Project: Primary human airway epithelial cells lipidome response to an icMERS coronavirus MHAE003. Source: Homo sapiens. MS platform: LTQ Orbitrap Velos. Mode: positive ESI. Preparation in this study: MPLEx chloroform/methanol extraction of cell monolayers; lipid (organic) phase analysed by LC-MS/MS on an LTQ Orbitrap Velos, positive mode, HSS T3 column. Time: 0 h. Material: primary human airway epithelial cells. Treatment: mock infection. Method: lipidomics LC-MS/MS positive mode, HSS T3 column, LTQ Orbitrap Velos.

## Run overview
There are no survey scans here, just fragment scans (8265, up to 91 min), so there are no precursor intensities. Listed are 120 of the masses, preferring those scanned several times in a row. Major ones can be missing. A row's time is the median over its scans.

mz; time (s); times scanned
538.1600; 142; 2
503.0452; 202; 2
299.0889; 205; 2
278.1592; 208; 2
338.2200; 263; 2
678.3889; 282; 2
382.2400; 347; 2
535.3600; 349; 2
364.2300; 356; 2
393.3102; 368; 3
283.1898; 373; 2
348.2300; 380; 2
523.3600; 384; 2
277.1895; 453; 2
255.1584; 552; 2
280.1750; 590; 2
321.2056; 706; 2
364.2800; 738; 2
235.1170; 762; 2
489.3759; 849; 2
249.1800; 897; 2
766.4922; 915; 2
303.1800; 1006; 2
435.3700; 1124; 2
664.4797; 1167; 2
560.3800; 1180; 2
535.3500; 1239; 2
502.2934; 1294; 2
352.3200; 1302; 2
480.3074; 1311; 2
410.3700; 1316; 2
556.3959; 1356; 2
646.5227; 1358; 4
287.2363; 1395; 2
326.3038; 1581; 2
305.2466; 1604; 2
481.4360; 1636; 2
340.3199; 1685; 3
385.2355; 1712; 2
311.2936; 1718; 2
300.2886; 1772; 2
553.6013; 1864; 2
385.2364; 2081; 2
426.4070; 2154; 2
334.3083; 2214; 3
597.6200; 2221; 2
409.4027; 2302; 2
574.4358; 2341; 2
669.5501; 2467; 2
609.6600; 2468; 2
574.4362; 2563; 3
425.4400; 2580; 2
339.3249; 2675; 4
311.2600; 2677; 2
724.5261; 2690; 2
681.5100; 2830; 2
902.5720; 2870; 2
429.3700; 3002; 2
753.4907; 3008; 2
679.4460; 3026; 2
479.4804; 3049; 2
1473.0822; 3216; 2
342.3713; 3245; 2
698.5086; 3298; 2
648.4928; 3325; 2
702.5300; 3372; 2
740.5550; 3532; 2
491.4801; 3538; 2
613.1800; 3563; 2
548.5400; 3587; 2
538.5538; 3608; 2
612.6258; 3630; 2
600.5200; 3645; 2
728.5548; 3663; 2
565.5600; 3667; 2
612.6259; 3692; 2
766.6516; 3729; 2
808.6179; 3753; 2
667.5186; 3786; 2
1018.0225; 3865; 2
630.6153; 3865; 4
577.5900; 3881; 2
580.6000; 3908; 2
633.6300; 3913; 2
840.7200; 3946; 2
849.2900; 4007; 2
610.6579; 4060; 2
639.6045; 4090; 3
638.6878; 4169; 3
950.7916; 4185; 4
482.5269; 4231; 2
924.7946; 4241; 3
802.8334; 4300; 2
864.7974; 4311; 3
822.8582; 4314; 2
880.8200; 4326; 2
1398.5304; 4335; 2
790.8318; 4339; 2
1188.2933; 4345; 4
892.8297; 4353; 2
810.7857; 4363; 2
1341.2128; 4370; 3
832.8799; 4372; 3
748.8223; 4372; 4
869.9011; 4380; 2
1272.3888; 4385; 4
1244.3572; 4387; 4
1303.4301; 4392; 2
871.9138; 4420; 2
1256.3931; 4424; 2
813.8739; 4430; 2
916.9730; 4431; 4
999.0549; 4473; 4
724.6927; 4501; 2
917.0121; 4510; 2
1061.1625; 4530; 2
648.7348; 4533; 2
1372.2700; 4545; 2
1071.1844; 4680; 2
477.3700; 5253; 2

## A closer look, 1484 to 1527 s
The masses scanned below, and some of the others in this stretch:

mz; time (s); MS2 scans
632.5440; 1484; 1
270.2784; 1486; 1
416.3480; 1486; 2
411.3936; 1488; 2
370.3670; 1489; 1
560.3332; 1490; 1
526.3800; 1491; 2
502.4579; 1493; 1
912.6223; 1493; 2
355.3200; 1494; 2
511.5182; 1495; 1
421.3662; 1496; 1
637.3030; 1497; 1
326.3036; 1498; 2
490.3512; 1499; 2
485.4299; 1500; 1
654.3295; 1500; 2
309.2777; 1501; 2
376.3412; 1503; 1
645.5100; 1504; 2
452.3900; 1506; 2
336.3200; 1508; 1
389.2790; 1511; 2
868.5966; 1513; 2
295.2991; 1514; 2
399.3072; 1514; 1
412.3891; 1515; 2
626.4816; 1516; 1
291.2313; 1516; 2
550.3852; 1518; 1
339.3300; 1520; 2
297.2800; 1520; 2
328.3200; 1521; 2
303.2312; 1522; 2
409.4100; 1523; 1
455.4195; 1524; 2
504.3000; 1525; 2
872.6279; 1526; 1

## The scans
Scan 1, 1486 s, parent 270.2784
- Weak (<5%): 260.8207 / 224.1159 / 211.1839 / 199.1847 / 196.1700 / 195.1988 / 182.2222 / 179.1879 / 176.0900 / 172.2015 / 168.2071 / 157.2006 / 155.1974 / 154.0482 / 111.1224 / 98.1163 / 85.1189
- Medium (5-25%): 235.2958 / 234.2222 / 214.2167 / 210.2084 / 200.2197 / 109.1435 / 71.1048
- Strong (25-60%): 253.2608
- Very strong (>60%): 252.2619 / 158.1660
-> Ion formula probably C17H36NO+. Some main peaks are unassigned, so the spectrum may be mixed.

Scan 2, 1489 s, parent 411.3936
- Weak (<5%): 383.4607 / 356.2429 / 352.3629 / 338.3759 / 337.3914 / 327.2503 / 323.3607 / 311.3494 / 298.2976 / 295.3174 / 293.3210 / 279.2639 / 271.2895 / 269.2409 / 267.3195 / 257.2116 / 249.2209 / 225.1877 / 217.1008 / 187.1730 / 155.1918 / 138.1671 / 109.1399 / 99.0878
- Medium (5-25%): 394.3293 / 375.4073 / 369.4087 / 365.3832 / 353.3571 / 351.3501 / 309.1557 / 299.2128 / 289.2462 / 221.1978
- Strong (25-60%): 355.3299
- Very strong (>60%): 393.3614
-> Tentative formulas, best first: C25H51N2O2+ 0.30.

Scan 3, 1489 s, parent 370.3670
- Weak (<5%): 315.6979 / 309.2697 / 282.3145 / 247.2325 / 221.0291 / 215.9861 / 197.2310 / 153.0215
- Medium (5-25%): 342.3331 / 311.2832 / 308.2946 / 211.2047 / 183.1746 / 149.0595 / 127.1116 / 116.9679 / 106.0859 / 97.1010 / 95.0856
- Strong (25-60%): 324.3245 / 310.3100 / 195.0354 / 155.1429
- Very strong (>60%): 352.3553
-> Ion formula probably C23H48NO2+.

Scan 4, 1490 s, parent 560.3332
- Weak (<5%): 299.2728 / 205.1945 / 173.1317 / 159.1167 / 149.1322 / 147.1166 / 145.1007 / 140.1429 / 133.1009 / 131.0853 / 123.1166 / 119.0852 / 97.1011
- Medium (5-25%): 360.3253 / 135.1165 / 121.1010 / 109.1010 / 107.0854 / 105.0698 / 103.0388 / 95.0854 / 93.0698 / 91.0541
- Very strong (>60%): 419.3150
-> Fragments: 419.3150 C26H43O4+, 121.1010 C9H13+, 95.0854 C7H11+, 93.0698 C7H9+. Composition C28H51NO8P+; not identified further. Likely class: Glycerophospholipids.

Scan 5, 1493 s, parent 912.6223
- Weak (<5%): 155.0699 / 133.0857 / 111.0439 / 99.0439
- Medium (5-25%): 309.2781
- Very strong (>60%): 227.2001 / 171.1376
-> Fragments: 227.2001 C14H27O2+, 171.1376 C10H19O2+. Ion formula probably C46H90NO16+.

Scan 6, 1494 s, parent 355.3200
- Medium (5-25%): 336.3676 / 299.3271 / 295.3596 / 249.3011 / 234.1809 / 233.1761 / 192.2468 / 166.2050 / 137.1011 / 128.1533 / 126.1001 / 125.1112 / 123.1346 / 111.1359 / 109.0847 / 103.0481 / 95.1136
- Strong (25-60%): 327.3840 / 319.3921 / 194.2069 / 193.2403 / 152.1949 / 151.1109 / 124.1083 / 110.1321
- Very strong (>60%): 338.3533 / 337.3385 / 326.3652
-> Ion formula probably C22H43O3+. This scan alone may not settle the call. Some main peaks are unassigned, so the spectrum may be mixed.

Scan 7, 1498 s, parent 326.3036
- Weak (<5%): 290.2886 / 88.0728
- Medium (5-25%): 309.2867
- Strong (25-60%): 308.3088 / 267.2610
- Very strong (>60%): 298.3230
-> Composition C20H40NO2+; not identified further. This scan alone may not settle the call. Some main peaks are unassigned, so the spectrum may be mixed.

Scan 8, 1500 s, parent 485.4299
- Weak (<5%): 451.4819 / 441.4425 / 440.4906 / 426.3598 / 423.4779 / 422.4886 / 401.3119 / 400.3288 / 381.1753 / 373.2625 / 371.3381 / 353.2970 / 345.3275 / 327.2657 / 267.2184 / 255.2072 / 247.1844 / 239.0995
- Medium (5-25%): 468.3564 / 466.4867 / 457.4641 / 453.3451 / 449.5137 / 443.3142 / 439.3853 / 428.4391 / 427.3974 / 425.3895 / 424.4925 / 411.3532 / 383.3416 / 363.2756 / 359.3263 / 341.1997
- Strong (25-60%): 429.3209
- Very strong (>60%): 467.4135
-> Ion formula probably C28H57N2O4+. This scan alone may not settle the call.

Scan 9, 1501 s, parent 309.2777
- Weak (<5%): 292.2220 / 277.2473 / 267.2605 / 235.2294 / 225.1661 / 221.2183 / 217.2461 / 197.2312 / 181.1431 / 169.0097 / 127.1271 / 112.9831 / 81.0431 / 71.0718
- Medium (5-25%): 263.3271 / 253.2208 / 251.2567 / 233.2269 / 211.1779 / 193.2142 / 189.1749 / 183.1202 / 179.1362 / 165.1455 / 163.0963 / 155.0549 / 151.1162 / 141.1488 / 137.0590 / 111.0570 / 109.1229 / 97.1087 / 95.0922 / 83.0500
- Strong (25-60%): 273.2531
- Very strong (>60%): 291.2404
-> Ion formula probably C20H37O2+. Some main peaks are unassigned, so the spectrum may be mixed.

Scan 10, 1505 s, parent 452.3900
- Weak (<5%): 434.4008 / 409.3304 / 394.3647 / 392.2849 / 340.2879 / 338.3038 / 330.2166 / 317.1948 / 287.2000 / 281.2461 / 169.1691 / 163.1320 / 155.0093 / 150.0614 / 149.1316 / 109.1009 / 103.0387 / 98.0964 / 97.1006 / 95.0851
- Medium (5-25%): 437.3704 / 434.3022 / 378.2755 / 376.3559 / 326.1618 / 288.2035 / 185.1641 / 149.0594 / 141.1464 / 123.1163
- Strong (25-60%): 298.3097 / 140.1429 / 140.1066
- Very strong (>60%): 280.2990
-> Ion formula probably C24H54NO6+. The call may need more than this one scan.

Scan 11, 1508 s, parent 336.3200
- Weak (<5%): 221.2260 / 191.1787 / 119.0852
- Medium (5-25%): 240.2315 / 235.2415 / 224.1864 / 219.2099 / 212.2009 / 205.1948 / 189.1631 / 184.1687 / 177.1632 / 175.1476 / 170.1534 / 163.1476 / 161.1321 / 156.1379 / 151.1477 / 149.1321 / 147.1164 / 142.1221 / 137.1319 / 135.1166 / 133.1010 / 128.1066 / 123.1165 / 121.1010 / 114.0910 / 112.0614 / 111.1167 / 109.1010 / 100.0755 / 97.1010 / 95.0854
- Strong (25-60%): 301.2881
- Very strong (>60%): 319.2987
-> Small ions: 123.1165 C9H15+, 121.1010 C9H13+, 109.1010 C8H13+, 97.1010 C7H13+, 95.0854 C7H11+.

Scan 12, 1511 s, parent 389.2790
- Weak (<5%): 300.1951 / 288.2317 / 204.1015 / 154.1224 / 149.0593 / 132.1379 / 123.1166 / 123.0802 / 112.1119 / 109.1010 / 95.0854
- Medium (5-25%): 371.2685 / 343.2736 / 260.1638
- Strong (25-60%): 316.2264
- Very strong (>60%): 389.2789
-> Assigned ions: 371.2685 C23H35N2O2+, 343.2736 C22H35N2O+, 316.2264 C20H30NO2+, 260.1638 C16H22NO2+. C23H37N2O3+; most likely C23H36N2O3 as [M+H]+. No structure assigned.

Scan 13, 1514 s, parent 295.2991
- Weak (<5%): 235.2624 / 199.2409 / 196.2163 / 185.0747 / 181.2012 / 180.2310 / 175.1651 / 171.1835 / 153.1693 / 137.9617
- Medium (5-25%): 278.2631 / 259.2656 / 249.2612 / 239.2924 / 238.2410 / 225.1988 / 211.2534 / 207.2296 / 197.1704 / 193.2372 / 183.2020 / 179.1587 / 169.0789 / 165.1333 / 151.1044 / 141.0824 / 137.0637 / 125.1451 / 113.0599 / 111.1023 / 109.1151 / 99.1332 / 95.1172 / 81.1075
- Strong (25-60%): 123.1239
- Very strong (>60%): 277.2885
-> Mass differences fit H2O to 277.2885. Ion formula probably C20H39O+. This scan alone may not settle the call. Some main peaks are unassigned, so the spectrum may be mixed.

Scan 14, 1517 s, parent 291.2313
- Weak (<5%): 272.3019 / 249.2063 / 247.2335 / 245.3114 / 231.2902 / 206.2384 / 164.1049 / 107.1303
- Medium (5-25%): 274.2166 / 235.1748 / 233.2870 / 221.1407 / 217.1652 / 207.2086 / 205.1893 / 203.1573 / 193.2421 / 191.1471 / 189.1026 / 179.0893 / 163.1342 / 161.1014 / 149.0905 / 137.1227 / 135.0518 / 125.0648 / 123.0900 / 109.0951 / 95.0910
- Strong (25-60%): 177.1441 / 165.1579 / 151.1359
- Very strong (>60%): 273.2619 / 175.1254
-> Composition C19H31O2+; not identified further. This scan alone may not settle the call. Some main peaks are unassigned, so the spectrum may be mixed.

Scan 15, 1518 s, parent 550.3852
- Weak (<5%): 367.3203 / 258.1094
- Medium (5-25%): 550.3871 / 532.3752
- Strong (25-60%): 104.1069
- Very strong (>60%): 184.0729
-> Peaks explained: 532.3752 C28H55NO6P+, 184.0729 C5H15NO4P+, 104.1069 C5H14NO+. Fragments are those of a lysophosphatidylcholine. Mass fits LPC 20:1, C28H56NO7P, as [M+H]+. Double-bond position and branching are not determined.

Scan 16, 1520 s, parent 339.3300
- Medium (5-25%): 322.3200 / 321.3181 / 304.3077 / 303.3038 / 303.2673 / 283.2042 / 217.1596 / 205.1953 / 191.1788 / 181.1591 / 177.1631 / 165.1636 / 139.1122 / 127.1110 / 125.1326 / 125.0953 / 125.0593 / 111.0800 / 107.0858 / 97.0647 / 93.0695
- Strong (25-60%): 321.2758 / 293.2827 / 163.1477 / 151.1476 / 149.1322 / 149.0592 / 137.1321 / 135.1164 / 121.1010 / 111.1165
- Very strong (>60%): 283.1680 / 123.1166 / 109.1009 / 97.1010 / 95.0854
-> Small ions: 137.1321 C10H17+, 123.1166 C9H15+, 109.1009 C8H13+, 97.1010 C7H13+, 95.0854 C7H11+.

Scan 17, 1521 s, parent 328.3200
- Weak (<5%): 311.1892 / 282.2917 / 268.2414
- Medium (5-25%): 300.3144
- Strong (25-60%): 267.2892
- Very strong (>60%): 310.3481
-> Ion formula probably C20H42NO2+. Some main peaks are unassigned, so the spectrum may be mixed.

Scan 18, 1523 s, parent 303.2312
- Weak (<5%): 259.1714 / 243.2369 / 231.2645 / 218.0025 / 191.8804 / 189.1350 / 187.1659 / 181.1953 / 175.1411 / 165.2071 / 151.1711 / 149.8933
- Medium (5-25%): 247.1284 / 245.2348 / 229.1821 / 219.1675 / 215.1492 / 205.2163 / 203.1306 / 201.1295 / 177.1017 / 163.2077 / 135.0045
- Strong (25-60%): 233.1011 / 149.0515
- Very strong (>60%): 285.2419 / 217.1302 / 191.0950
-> Composition C20H31O2+; not identified further. This scan alone may not settle the call. Some main peaks are unassigned, so the spectrum may be mixed.

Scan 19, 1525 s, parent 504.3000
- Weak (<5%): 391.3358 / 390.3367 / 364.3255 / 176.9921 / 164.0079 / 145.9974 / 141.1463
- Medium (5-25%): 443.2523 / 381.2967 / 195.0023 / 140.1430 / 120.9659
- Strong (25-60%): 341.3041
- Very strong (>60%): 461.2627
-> Peaks explained: 461.2627 C21H43NaO7P+, 341.3041 C21H41O3+. [M+Na]+ of LPE 18:0, C23H48NO7P.

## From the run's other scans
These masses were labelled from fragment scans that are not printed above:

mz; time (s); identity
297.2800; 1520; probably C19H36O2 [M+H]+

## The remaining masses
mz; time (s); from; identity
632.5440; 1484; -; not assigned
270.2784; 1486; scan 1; tentatively C17H36NO+ (the spectrum may be mixed)
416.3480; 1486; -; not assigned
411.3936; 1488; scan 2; not assigned
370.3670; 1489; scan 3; tentatively C23H48NO2+
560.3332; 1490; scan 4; C28H51NO8P+
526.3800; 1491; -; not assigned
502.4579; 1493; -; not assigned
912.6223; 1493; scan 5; tentatively C46H90NO16+
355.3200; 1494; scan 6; tentatively C22H43O3+ (the spectrum may be mixed)
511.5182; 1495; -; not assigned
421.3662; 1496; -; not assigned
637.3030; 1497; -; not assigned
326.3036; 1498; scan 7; probably C20H40NO2+ (the spectrum may be mixed)
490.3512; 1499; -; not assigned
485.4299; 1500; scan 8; tentatively C28H57N2O4+
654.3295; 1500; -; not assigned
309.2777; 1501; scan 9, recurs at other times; tentatively C20H37O2+ (the spectrum may be mixed) (perhaps background, or a peak's tail)
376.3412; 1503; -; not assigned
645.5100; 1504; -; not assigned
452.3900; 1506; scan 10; tentatively C24H54NO6+
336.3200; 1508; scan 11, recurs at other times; not assigned (perhaps background, or a peak's tail)
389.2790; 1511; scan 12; probably C23H36N2O3 [M+H]+
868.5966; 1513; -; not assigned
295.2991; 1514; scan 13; tentatively C20H39O+ (the spectrum may be mixed)
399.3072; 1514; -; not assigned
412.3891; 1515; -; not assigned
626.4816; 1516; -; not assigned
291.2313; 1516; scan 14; probably C19H31O2+ (the spectrum may be mixed)
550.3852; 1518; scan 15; LPC 20:1, C28H56NO7P [M+H]+
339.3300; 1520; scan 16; not assigned
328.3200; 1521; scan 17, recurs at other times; tentatively C20H42NO2+ (the spectrum may be mixed) (perhaps background, or a peak's tail)
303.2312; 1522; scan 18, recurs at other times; probably C20H31O2+ (the spectrum may be mixed) (perhaps background, or a peak's tail)
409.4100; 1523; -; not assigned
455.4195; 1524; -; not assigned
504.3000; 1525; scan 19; LPE 18:0, C23H48NO7P [M+Na]+
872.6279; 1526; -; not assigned